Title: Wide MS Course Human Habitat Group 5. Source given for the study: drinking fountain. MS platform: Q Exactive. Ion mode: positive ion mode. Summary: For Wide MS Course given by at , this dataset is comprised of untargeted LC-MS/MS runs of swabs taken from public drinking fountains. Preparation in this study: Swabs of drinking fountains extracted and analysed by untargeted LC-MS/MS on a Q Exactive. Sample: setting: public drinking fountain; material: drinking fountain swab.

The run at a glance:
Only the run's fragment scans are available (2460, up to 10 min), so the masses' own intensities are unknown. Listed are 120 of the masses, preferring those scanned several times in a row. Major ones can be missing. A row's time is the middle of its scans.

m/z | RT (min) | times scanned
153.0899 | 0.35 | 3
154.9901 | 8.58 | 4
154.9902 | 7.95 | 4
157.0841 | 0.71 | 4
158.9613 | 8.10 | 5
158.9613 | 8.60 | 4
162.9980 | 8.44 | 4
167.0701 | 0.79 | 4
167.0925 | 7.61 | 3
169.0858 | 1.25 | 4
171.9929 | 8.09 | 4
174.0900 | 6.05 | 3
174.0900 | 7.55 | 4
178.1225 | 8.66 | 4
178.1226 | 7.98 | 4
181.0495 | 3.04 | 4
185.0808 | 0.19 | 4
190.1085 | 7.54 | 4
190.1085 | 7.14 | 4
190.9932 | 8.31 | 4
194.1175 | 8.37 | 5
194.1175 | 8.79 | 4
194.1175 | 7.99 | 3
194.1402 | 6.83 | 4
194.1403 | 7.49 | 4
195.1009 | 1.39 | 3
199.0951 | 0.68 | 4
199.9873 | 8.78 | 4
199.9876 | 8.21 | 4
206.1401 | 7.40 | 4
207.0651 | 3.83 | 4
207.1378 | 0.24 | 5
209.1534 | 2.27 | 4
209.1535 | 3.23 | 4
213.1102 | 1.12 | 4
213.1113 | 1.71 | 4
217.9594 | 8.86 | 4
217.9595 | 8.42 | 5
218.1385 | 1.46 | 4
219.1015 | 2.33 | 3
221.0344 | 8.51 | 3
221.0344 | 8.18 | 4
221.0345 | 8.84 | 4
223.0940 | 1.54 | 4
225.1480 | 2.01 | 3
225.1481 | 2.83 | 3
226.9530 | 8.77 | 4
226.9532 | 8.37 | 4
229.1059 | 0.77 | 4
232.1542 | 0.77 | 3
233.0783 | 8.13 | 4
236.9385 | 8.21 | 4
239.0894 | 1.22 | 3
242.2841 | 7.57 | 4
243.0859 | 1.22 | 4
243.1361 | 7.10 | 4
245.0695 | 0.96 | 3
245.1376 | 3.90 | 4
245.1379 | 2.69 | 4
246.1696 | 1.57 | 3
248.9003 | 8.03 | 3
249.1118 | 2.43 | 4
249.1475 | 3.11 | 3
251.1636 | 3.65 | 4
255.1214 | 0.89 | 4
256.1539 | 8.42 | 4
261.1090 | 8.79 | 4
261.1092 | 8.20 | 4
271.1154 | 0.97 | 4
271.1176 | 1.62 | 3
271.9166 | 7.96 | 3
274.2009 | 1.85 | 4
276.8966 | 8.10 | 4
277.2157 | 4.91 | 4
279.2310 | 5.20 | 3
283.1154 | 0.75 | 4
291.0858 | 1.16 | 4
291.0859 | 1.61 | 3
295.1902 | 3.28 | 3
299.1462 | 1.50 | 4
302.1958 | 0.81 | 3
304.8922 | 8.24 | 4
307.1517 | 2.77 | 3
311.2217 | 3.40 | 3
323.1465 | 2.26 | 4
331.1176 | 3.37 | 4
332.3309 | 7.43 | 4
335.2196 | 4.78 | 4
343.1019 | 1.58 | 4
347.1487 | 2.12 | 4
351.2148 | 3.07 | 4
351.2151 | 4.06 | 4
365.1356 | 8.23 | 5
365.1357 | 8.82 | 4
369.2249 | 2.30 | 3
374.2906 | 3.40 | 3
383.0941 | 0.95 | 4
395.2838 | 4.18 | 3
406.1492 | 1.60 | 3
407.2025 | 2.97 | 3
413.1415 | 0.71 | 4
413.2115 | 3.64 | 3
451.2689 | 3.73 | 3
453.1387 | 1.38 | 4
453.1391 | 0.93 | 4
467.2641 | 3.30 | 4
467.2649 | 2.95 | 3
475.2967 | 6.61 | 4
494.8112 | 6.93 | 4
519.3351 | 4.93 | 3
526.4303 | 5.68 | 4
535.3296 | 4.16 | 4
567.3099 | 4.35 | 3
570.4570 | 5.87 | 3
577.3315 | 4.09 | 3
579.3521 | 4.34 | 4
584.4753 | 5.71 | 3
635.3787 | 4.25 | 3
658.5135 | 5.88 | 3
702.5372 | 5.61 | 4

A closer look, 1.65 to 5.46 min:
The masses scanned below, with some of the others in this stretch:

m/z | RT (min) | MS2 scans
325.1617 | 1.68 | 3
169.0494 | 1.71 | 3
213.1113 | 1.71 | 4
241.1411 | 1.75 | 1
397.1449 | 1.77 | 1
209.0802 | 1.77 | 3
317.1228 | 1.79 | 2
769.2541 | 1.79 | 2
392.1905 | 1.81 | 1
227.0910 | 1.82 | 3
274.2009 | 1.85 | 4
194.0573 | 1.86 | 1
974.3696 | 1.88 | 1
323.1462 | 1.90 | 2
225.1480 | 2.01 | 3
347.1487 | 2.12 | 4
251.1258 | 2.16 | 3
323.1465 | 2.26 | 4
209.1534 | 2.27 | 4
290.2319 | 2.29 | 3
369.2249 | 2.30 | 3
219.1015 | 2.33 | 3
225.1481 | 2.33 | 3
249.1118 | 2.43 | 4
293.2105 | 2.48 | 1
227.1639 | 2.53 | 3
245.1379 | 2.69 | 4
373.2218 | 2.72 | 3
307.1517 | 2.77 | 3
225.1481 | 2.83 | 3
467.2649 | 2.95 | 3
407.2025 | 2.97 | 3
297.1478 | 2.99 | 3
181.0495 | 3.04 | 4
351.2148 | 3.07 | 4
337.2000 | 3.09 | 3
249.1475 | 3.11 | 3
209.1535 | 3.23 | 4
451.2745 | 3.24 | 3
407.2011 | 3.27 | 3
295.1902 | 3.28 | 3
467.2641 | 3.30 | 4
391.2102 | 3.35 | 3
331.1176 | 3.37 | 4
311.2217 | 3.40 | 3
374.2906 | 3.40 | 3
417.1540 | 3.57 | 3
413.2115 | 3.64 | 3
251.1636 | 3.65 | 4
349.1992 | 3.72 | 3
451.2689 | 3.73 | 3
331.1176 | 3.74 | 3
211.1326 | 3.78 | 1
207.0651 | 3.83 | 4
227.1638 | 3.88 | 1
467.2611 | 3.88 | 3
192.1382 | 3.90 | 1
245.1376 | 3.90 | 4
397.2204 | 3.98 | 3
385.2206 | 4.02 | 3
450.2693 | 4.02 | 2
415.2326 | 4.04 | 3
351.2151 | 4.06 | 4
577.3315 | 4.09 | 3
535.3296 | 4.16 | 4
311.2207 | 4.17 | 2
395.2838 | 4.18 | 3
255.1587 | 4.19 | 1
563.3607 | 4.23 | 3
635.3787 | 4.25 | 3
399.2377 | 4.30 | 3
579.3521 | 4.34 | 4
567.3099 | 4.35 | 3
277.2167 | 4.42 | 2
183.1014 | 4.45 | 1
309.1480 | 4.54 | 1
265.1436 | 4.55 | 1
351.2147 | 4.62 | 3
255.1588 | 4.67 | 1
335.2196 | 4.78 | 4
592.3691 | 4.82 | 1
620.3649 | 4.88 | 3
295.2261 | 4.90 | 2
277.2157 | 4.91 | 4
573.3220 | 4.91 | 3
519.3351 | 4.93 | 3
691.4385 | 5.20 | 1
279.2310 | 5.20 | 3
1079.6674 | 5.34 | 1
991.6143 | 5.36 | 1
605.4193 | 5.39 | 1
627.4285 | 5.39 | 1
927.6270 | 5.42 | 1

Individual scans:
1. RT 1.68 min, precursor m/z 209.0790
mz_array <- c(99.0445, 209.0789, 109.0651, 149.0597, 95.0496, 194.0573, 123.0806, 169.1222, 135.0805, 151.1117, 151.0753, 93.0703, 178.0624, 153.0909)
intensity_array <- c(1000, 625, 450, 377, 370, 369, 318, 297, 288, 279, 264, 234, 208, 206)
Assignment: Fragments with one fitting formula: 99.0445 C5H7O2+, 95.0496 C6H7O+, 93.0703 C7H9+.

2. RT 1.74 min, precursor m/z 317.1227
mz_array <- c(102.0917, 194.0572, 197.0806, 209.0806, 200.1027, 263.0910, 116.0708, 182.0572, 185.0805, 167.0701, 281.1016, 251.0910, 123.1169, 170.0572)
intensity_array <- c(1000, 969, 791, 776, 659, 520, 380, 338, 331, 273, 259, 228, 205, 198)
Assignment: Ion C14H21O8+, likely [M+H]+ of C14H20O8; structure open.
Peak assignments: 281.1016 C14H17O6+ loss of 2 H2O; 263.0910 C14H15O5+ loss of 3 H2O; 251.0910 C13H15O5+; 209.0806 C11H13O4+; 197.0806 C10H13O4+; 194.0572 C10H10O4+•; 185.0805 C9H13O4+; 182.0572 C9H10O4+•; 170.0572 C8H10O4+•; 167.0701 C9H11O3+; 123.1169 C9H15+

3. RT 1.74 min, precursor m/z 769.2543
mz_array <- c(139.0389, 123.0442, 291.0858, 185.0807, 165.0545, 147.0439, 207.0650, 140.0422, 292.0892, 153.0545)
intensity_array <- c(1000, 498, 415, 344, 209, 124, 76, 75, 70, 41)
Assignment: Best ion formula, uncertain: C35H45O19+.
Peak assignments: 291.0858 C15H15O6+; 207.0650 C11H11O4+; 185.0807 C9H13O4+; 165.0545 C9H9O3+; 153.0545 C8H9O3+; 147.0439 C9H7O2+; 139.0389 C7H7O3+; 123.0442 C7H7O2+

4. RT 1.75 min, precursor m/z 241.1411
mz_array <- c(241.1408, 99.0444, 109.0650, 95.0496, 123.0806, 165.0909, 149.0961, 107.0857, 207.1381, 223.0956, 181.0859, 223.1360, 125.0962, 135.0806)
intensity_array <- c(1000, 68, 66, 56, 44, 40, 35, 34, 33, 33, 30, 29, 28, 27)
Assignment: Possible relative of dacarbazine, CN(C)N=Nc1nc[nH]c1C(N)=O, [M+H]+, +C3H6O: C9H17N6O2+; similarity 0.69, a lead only.

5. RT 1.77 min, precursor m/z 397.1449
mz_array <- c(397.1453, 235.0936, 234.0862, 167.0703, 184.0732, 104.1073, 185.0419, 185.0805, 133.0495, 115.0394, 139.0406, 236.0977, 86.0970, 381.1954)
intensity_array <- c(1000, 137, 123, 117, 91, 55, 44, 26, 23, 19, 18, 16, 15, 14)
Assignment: Neutral losses: C6H10O5 to 235.0936. Fragments with one fitting formula: 115.0394 C5H7O3+, 104.1073 C5H14NO+, 86.0970 C5H12N+. Often a marker: 104.1073 (choline); isomers are possible.

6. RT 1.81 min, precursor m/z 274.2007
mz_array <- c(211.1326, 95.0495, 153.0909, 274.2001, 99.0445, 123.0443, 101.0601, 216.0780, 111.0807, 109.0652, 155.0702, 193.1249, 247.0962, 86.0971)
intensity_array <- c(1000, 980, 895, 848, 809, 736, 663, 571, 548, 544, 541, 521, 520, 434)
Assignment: Best ion formula, uncertain: C14H28NO4+.

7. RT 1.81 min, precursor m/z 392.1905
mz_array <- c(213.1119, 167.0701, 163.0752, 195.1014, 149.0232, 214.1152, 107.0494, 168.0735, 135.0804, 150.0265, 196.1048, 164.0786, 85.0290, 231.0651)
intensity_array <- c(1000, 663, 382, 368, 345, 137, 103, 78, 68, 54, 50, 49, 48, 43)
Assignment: [M+NH4]+ of C17H26O9; a weak lead is Dihydrosyringin, COc1cc(CCCO)cc(OC)c1OC1OC(CO)C(O)C(O)C1O or something close to it. Likely class: Organooxygen compounds.
Peak assignments: 213.1119 C11H17O4+; 195.1014 C11H15O3+; 167.0701 C9H11O3+; 163.0752 C10H11O2+; 149.0232 C8H5O3+; 107.0494 C7H7O+; 85.0290 C4H5O2+

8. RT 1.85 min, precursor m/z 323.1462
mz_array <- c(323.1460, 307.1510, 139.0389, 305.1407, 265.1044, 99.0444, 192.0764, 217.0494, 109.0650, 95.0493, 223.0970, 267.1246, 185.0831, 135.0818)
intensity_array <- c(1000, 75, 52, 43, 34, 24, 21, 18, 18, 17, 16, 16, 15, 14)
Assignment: Ion C15H24NaO6+, likely [M+Na]+ of C15H24O6; structure open.

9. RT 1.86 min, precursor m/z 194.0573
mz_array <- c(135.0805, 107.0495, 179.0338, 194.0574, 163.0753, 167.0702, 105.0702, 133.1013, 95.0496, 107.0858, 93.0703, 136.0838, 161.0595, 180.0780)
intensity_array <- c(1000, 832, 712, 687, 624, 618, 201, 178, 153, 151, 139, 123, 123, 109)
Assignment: Fragments with one fitting formula: 95.0496 C6H7O+.

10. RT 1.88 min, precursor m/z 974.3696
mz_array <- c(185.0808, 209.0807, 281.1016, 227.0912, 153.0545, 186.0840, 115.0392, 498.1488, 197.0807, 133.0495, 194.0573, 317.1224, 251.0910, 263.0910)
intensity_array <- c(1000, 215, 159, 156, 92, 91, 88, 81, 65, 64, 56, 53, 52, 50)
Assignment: Best ion formula, uncertain: C40H64NO26+.
Peak assignments: 317.1224 C14H21O8+; 281.1016 C14H17O6+; 263.0910 C14H15O5+; 251.0910 C13H15O5+; 227.0912 C11H15O5+; 209.0807 C11H13O4+; 197.0807 C10H13O4+; 185.0808 C9H13O4+; 153.0545 C8H9O3+; 133.0495 C5H9O4+; 115.0392 C5H7O3+

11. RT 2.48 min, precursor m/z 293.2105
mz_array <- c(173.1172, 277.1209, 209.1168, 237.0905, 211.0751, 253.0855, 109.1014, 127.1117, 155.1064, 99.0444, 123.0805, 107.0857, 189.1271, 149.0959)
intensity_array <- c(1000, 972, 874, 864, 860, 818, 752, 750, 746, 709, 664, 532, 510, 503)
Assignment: The ion is C18H29O3+.
Peak assignments: 209.1168 C12H17O3+ loss of C6H12; 189.1271 C13H17O+; 173.1172 C9H17O3+; 155.1064 C9H15O2+; 127.1117 C8H15O+; 109.1014 C8H13+; 107.0857 C8H11+; 99.0444 C5H7O2+

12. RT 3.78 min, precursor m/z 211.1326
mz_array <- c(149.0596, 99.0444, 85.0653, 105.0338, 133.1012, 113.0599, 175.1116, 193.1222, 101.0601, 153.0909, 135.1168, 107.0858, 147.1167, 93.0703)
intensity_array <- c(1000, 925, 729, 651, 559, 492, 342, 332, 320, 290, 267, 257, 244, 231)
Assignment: The ion is C12H19O3+.
Peak assignments: 193.1222 C12H17O2+ loss of H2O; 175.1116 C12H15O+ loss of 2 H2O; 149.0596 C9H9O2+; 147.1167 C11H15+ loss of CH2O2 + H2O; 135.1168 C10H15+ loss of C2H4O3; 113.0599 C6H9O2+ loss of C6H10O; 107.0858 C8H11+; 105.0338 C7H5O+; 101.0601 C5H9O2+; 99.0444 C5H7O2+; 93.0703 C7H9+; 85.0653 C5H9O+

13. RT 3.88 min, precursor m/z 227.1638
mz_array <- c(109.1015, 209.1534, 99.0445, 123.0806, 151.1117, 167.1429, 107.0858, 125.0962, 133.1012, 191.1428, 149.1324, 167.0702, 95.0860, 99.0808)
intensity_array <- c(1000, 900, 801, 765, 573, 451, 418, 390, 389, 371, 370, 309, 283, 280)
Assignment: Ion C13H23O3+, likely [M+H]+ of C13H22O3; structure open.
Peak assignments: 209.1534 C13H21O2+ loss of H2O; 191.1428 C13H19O+ loss of 2 H2O; 167.1429 C11H19O+ loss of C2H4O2; 151.1117 C10H15O+ loss of C3H8O2; 149.1324 C11H17+ loss of C2H6O3; 109.1015 C8H13+; 107.0858 C8H11+; 99.0808 C6H11O+; 99.0445 C5H7O2+; 95.0860 C7H11+

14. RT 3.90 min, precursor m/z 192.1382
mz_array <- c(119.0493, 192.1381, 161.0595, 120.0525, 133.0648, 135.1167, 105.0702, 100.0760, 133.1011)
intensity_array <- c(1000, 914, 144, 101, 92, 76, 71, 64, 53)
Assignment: The ion is C12H18NO+.
Peak assignments: 192.1381 precursor; 135.1167 C10H15+ loss of C2H3NO; 133.0648 C9H9O+ loss of C3H9N; 119.0493 C8H7O+ loss of C4H11N; 105.0702 C8H9+ loss of C4H9NO; 100.0760 C5H10NO+ loss of C7H8

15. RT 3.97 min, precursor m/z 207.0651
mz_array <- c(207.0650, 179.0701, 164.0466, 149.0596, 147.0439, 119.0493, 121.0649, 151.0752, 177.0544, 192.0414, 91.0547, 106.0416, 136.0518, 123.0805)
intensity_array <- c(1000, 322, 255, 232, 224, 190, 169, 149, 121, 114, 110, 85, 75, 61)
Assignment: The ion is C11H11O4+.
Ranked candidates: 4-(hydroxymethyl)-5,7-dimethoxy-3H-2-benzofuran-1-one, COc1cc(OC)c2c(c1CO)COC2=O as [M+H-H2O]+: 7%; 5,7-dimethoxy-1-benzofuran-2-carbaldehyde, COc1cc(OC)c2oc(C=O)cc2c1 as [M+H]+: 4%; none of these: 89%
Peak assignments: 207.0650 precursor; 192.0414 C10H8O4+•; 179.0701 C10H11O3+ loss of CO; 177.0544 C10H9O3+ loss of CH2O; 164.0466 C9H8O3+•; 151.0752 C9H11O2+ loss of C2O2; 149.0596 C9H9O2+ loss of C2H2O2; 147.0439 C9H7O2+ loss of C2H4O2; 136.0518 C8H8O2+•; 121.0649 C8H9O+ loss of C3H2O3; 119.0493 C8H7O+ loss of C3H4O3; 106.0416 C7H6O+•; 91.0547 C7H7+

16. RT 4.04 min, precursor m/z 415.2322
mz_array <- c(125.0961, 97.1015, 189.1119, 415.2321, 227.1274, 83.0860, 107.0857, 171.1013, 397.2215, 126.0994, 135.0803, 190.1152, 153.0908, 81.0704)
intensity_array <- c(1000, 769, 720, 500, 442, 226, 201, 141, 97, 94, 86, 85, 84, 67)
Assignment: The ion is C21H35O8+.
Peak assignments: 415.2321 precursor; 397.2215 C21H33O7+ loss of H2O; 227.1274 C12H19O4+; 189.1119 C9H17O4+; 171.1013 C9H15O3+; 107.0857 C8H11+; 97.1015 C7H13+; 83.0860 C6H11+; 81.0704 C6H9+

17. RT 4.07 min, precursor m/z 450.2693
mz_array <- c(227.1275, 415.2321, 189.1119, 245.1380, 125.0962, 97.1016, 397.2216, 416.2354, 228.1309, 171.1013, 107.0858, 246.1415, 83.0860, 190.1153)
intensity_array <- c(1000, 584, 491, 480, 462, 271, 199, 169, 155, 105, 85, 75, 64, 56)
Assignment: Best ion formula, uncertain: C21H40NO9+.
Peak assignments: 415.2321 C21H35O8+ loss of H2O + NH3; 397.2216 C21H33O7+ loss of 2 H2O + NH3; 245.1380 C12H21O5+; 227.1275 C12H19O4+; 189.1119 C9H17O4+; 171.1013 C9H15O3+; 107.0858 C8H11+; 97.1016 C7H13+; 83.0860 C6H11+

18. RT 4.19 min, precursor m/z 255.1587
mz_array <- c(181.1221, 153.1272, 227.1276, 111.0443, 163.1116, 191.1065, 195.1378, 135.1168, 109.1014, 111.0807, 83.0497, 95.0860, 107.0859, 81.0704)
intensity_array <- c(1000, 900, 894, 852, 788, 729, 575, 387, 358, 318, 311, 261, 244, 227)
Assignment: The ion is C14H23O4+.
Peak assignments: 227.1276 C12H19O4+ loss of C2H4; 195.1378 C12H19O2+ loss of C2H4O2; 191.1065 C12H15O2+; 181.1221 C11H17O2+ loss of C3H6O2; 163.1116 C11H15O+ loss of C3H8O3; 153.1272 C10H17O+; 135.1168 C10H15+; 111.0807 C7H11O+; 111.0443 C6H7O2+; 109.1014 C8H13+; 107.0859 C8H11+; 95.0860 C7H11+; 83.0497 C5H7O+; 81.0704 C6H9+

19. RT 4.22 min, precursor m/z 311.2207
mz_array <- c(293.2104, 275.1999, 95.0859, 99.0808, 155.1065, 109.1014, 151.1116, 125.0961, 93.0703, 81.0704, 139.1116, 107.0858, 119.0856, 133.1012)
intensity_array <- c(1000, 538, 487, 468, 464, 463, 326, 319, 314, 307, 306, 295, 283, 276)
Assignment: The ion is C18H31O4+.
Peak assignments: 293.2104 C18H29O3+ loss of H2O; 275.1999 C18H27O2+ loss of 2 H2O; 155.1065 C9H15O2+; 151.1116 C10H15O+; 139.1116 C9H15O+; 119.0856 C9H11+; 109.1014 C8H13+; 107.0858 C8H11+; 99.0808 C6H11O+; 95.0859 C7H11+; 93.0703 C7H9+; 81.0704 C6H9+

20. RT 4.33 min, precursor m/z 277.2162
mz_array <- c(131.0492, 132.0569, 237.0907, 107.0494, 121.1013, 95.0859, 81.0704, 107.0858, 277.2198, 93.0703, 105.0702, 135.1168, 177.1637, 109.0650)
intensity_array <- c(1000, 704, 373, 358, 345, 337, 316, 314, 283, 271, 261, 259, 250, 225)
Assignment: The ion is C18H29O2+.
Peak assignments: 177.1637 C13H21+; 135.1168 C10H15+; 132.0569 C9H8O+•; 131.0492 C9H7O+; 109.0650 C7H9O+; 107.0858 C8H11+; 107.0494 C7H7O+; 105.0702 C8H9+; 95.0859 C7H11+; 93.0703 C7H9+; 81.0704 C6H9+

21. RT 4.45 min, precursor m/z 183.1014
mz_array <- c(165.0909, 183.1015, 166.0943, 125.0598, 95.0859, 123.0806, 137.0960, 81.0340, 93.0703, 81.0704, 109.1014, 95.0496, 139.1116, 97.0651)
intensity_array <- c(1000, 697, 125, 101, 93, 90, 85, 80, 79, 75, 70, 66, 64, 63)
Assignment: The ion is C10H15O3+.
Peak assignments: 183.1015 precursor; 165.0909 C10H13O2+ loss of H2O; 139.1116 C9H15O+ loss of CO2; 137.0960 C9H13O+ loss of CH2O2; 125.0598 C7H9O2+ loss of C3H6O; 109.1014 C8H13+ loss of C2H2O3; 97.0651 C6H9O+ loss of C4H6O2; 95.0859 C7H11+ loss of C3H4O3; 95.0496 C6H7O+ loss of C4H8O2; 93.0703 C7H9+ loss of C3H6O3; 81.0704 C6H9+; 81.0340 C5H5O+

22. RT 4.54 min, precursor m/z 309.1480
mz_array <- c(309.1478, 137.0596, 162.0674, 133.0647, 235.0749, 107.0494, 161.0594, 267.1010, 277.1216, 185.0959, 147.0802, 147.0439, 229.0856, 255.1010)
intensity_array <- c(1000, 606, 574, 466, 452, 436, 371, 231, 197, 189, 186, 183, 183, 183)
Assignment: The ion is C20H21O3+.
Peak assignments: 309.1478 precursor; 277.1216 C19H17O2+ loss of CH4O; 267.1010 C17H15O3+ loss of C3H6; 255.1010 C16H15O3+ loss of C4H6; 235.0749 C16H11O2+ loss of C4H10O; 229.0856 C14H13O3+ loss of C6H8; 185.0959 C13H13O+; 162.0674 C10H10O2+•; 161.0594 C10H9O2+; 147.0802 C10H11O+; 147.0439 C9H7O2+; 137.0596 C8H9O2+; 133.0647 C9H9O+; 107.0494 C7H7O+

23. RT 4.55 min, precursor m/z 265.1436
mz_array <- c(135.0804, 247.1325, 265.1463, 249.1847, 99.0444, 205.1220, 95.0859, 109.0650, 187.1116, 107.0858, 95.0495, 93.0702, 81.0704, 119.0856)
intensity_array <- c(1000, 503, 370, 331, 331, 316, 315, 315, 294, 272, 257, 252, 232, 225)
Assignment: The ion is C15H21O4+.
Peak assignments: 265.1463 precursor; 247.1325 C15H19O3+ loss of H2O; 205.1220 C13H17O2+ loss of C2H4O2; 187.1116 C13H15O+ loss of C2H6O3; 119.0856 C9H11+; 109.0650 C7H9O+; 107.0858 C8H11+; 99.0444 C5H7O2+; 95.0859 C7H11+; 95.0495 C6H7O+; 93.0702 C7H9+; 81.0704 C6H9+

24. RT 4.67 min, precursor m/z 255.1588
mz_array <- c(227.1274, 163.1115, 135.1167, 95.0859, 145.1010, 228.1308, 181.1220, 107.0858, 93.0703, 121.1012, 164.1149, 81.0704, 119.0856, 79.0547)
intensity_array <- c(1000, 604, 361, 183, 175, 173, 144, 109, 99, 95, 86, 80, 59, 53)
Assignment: Ion C14H23O4+, likely [M+H]+ of C14H22O4; structure open.
Peak assignments: 227.1274 C12H19O4+ loss of C2H4; 181.1220 C11H17O2+ loss of C3H6O2; 163.1115 C11H15O+ loss of C3H8O3; 145.1010 C11H13+; 135.1167 C10H15+; 119.0856 C9H11+; 107.0858 C8H11+; 95.0859 C7H11+; 93.0703 C7H9+; 81.0704 C6H9+; 79.0547 C6H7+

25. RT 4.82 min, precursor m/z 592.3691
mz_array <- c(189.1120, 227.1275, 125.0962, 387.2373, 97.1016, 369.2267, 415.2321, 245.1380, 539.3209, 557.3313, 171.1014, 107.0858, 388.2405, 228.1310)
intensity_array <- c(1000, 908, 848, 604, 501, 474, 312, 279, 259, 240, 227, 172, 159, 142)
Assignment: Ion C29H54NO11+, likely [M+NH4]+ of C29H50O11; structure open.
Peak assignments: 557.3313 C29H49O10+ loss of H2O + NH3; 539.3209 C29H47O9+ loss of 2 H2O + NH3; 415.2321 C21H35O8+; 387.2373 C20H35O7+; 369.2267 C20H33O6+; 245.1380 C12H21O5+; 227.1275 C12H19O4+; 189.1120 C9H17O4+; 171.1014 C9H15O3+; 107.0858 C8H11+; 97.1016 C7H13+

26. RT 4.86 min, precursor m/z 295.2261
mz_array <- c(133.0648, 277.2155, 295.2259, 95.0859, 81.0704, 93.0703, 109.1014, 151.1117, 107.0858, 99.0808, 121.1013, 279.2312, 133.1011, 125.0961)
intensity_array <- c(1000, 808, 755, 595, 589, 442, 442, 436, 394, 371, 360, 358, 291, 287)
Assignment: The ion is C18H31O3+.
Peak assignments: 295.2259 precursor; 277.2155 C18H29O2+ loss of H2O; 151.1117 C10H15O+; 133.0648 C9H9O+; 109.1014 C8H13+; 107.0858 C8H11+; 99.0808 C6H11O+; 95.0859 C7H11+; 93.0703 C7H9+; 81.0704 C6H9+

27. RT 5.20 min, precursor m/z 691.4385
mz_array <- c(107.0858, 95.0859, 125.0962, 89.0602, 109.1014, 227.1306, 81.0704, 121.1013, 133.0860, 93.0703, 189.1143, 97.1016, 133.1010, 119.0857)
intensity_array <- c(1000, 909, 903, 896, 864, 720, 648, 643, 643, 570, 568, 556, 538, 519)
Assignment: Fragments with one fitting formula: 119.0857 C9H11+, 109.1014 C8H13+, 107.0858 C8H11+, 97.1016 C7H13+, 95.0859 C7H11+, 93.0703 C7H9+, 89.0602 C4H9O2+, 81.0704 C6H9+. Often a marker: 89.0602 (polyethylene glycol unit); isomers are possible. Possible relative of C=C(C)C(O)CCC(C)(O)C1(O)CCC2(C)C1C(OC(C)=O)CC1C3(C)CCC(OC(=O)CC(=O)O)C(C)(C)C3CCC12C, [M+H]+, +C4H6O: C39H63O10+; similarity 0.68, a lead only.

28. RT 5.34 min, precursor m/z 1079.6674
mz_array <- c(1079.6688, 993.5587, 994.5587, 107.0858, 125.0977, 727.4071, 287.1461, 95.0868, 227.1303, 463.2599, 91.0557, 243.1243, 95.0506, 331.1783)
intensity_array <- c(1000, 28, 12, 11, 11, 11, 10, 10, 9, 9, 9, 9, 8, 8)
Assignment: Fragments with one fitting formula: 107.0858 C8H11+.

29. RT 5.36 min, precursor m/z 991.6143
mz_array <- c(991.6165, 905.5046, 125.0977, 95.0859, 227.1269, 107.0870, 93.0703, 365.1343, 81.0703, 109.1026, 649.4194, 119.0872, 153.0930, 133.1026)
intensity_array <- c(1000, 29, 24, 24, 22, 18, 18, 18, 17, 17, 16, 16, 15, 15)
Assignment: Fragments with one fitting formula: 95.0859 C7H11+, 93.0703 C7H9+, 81.0703 C6H9+.

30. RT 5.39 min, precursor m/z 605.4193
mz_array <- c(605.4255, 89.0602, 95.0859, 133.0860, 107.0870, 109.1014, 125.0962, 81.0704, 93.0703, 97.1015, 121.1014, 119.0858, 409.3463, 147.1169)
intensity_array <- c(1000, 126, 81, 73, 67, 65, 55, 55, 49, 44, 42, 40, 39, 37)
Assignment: [M+Na]+ of C30H62O10; a weak lead is Polidocanol, CCCCCCCCCCCCOCCOCCOCCOCCOCCOCCOCCOCCOCCO or something close to it. Another ion of the same compound would help confirm this.
Peak assignments: 605.4255 precursor; 147.1169 C11H15+; 119.0858 C9H11+; 109.1014 C8H13+; 97.1015 C7H13+; 95.0859 C7H11+; 93.0703 C7H9+; 89.0602 C4H9O2+; 81.0704 C6H9+

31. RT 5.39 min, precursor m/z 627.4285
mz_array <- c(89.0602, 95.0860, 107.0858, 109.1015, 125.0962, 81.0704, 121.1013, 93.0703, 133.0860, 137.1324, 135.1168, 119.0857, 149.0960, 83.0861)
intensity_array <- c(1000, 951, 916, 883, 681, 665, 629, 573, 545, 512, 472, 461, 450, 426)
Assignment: Best ion formula, uncertain: C38H59O7+.
Peak assignments: 137.1324 C10H17+; 135.1168 C10H15+; 119.0857 C9H11+; 109.1015 C8H13+; 107.0858 C8H11+; 95.0860 C7H11+; 93.0703 C7H9+; 83.0861 C6H11+; 81.0704 C6H9+

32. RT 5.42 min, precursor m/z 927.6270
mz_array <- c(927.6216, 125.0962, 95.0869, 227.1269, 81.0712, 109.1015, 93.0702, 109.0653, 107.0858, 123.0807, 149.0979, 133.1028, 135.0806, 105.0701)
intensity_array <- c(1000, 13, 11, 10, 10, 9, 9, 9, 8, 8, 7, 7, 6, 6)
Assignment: Best ion formula, uncertain: C45H92NaO17+. Another ion of the same compound would help confirm this.

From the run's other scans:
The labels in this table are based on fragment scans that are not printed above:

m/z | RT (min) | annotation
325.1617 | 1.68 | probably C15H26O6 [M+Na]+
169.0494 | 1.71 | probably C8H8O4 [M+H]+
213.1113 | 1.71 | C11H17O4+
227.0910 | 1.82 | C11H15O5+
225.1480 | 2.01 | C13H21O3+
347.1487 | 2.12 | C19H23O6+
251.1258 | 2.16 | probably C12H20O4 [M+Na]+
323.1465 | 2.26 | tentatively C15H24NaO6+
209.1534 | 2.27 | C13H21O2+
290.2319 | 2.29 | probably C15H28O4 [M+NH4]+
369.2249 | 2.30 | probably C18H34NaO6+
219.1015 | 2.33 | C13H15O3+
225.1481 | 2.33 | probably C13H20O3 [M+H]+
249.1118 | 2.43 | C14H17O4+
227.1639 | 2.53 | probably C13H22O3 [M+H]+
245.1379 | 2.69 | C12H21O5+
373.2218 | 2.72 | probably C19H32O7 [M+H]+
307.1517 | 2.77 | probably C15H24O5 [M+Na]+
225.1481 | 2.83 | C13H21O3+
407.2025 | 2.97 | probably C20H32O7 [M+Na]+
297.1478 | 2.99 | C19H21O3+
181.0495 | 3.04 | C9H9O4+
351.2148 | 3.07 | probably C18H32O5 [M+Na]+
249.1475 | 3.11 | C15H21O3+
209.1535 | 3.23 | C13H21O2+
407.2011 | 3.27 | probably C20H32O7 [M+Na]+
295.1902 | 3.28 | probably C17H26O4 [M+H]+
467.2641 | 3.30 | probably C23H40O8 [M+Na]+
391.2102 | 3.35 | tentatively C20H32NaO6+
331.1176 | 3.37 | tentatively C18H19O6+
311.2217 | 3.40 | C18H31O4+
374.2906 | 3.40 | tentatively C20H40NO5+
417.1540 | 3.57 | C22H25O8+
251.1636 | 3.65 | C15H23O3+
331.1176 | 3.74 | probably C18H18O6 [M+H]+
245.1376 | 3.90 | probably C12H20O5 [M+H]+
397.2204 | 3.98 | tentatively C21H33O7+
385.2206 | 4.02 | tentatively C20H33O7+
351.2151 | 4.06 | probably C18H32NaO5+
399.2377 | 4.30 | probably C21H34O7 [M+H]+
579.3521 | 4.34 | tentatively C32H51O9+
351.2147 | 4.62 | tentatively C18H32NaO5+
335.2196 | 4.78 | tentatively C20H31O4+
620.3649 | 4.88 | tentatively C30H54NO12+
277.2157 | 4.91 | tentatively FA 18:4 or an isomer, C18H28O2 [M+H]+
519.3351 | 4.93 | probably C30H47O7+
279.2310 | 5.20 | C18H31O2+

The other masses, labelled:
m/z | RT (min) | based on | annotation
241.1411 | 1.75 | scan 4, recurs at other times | unknown (perhaps background, or a peak's tail)
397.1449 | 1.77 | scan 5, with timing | probably [M+Na]+ of the molecule that gives 392.1905 (tentatively Dihydrosyringin or an isomer)
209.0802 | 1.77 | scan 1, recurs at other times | unknown (perhaps background, or a peak's tail)
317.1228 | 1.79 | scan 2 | probably C14H20O8 [M+H]+
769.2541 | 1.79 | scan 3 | tentatively C35H45O19+
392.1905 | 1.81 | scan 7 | tentatively Dihydrosyringin or an isomer, C17H26O9 [M+NH4]+
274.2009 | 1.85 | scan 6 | tentatively C14H28NO4+
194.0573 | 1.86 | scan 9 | unknown
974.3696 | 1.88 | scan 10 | tentatively C40H64NO26+
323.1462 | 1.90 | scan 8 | probably C15H24O6 [M+Na]+
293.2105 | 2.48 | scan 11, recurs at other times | C18H29O3+ (perhaps background, or a peak's tail)
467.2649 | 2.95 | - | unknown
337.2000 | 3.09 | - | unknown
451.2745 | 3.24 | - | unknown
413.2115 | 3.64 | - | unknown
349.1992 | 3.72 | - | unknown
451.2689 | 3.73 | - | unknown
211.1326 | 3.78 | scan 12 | C12H19O3+
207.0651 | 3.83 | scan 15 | C11H11O4+
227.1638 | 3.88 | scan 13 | probably C13H22O3 [M+H]+
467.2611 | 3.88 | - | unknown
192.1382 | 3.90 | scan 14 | C12H18NO+
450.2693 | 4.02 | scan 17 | tentatively C21H40NO9+
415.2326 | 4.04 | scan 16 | C21H35O8+
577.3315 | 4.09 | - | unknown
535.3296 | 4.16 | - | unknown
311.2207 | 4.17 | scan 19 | C18H31O4+
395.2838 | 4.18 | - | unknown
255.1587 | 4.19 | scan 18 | C14H23O4+
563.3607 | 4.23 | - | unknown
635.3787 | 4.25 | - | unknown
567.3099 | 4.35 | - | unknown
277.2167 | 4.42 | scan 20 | C18H29O2+
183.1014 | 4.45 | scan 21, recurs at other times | C10H15O3+ (perhaps background, or a peak's tail)
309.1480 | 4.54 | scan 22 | C20H21O3+
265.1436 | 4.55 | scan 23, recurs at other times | C15H21O4+ (perhaps background, or a peak's tail)
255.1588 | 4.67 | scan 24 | probably C14H22O4 [M+H]+
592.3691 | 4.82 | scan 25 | probably C29H50O11 [M+NH4]+
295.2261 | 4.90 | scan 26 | C18H31O3+
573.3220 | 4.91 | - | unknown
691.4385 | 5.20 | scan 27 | unknown
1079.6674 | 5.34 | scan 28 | unknown
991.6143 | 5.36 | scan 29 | unknown
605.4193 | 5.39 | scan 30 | tentatively Polidocanol or an isomer, C30H62O10 [M+Na]+, usually a lab contaminant
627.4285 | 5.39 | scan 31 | tentatively C38H59O7+
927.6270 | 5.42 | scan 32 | tentatively C45H92NaO17+

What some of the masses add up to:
- At 1.81 min, 2 masses probably come from one molecule, tentatively Dihydrosyringin or an isomer (C17H26O9): 392.1905 [M+NH4]+ and 397.1449 [M+Na]+.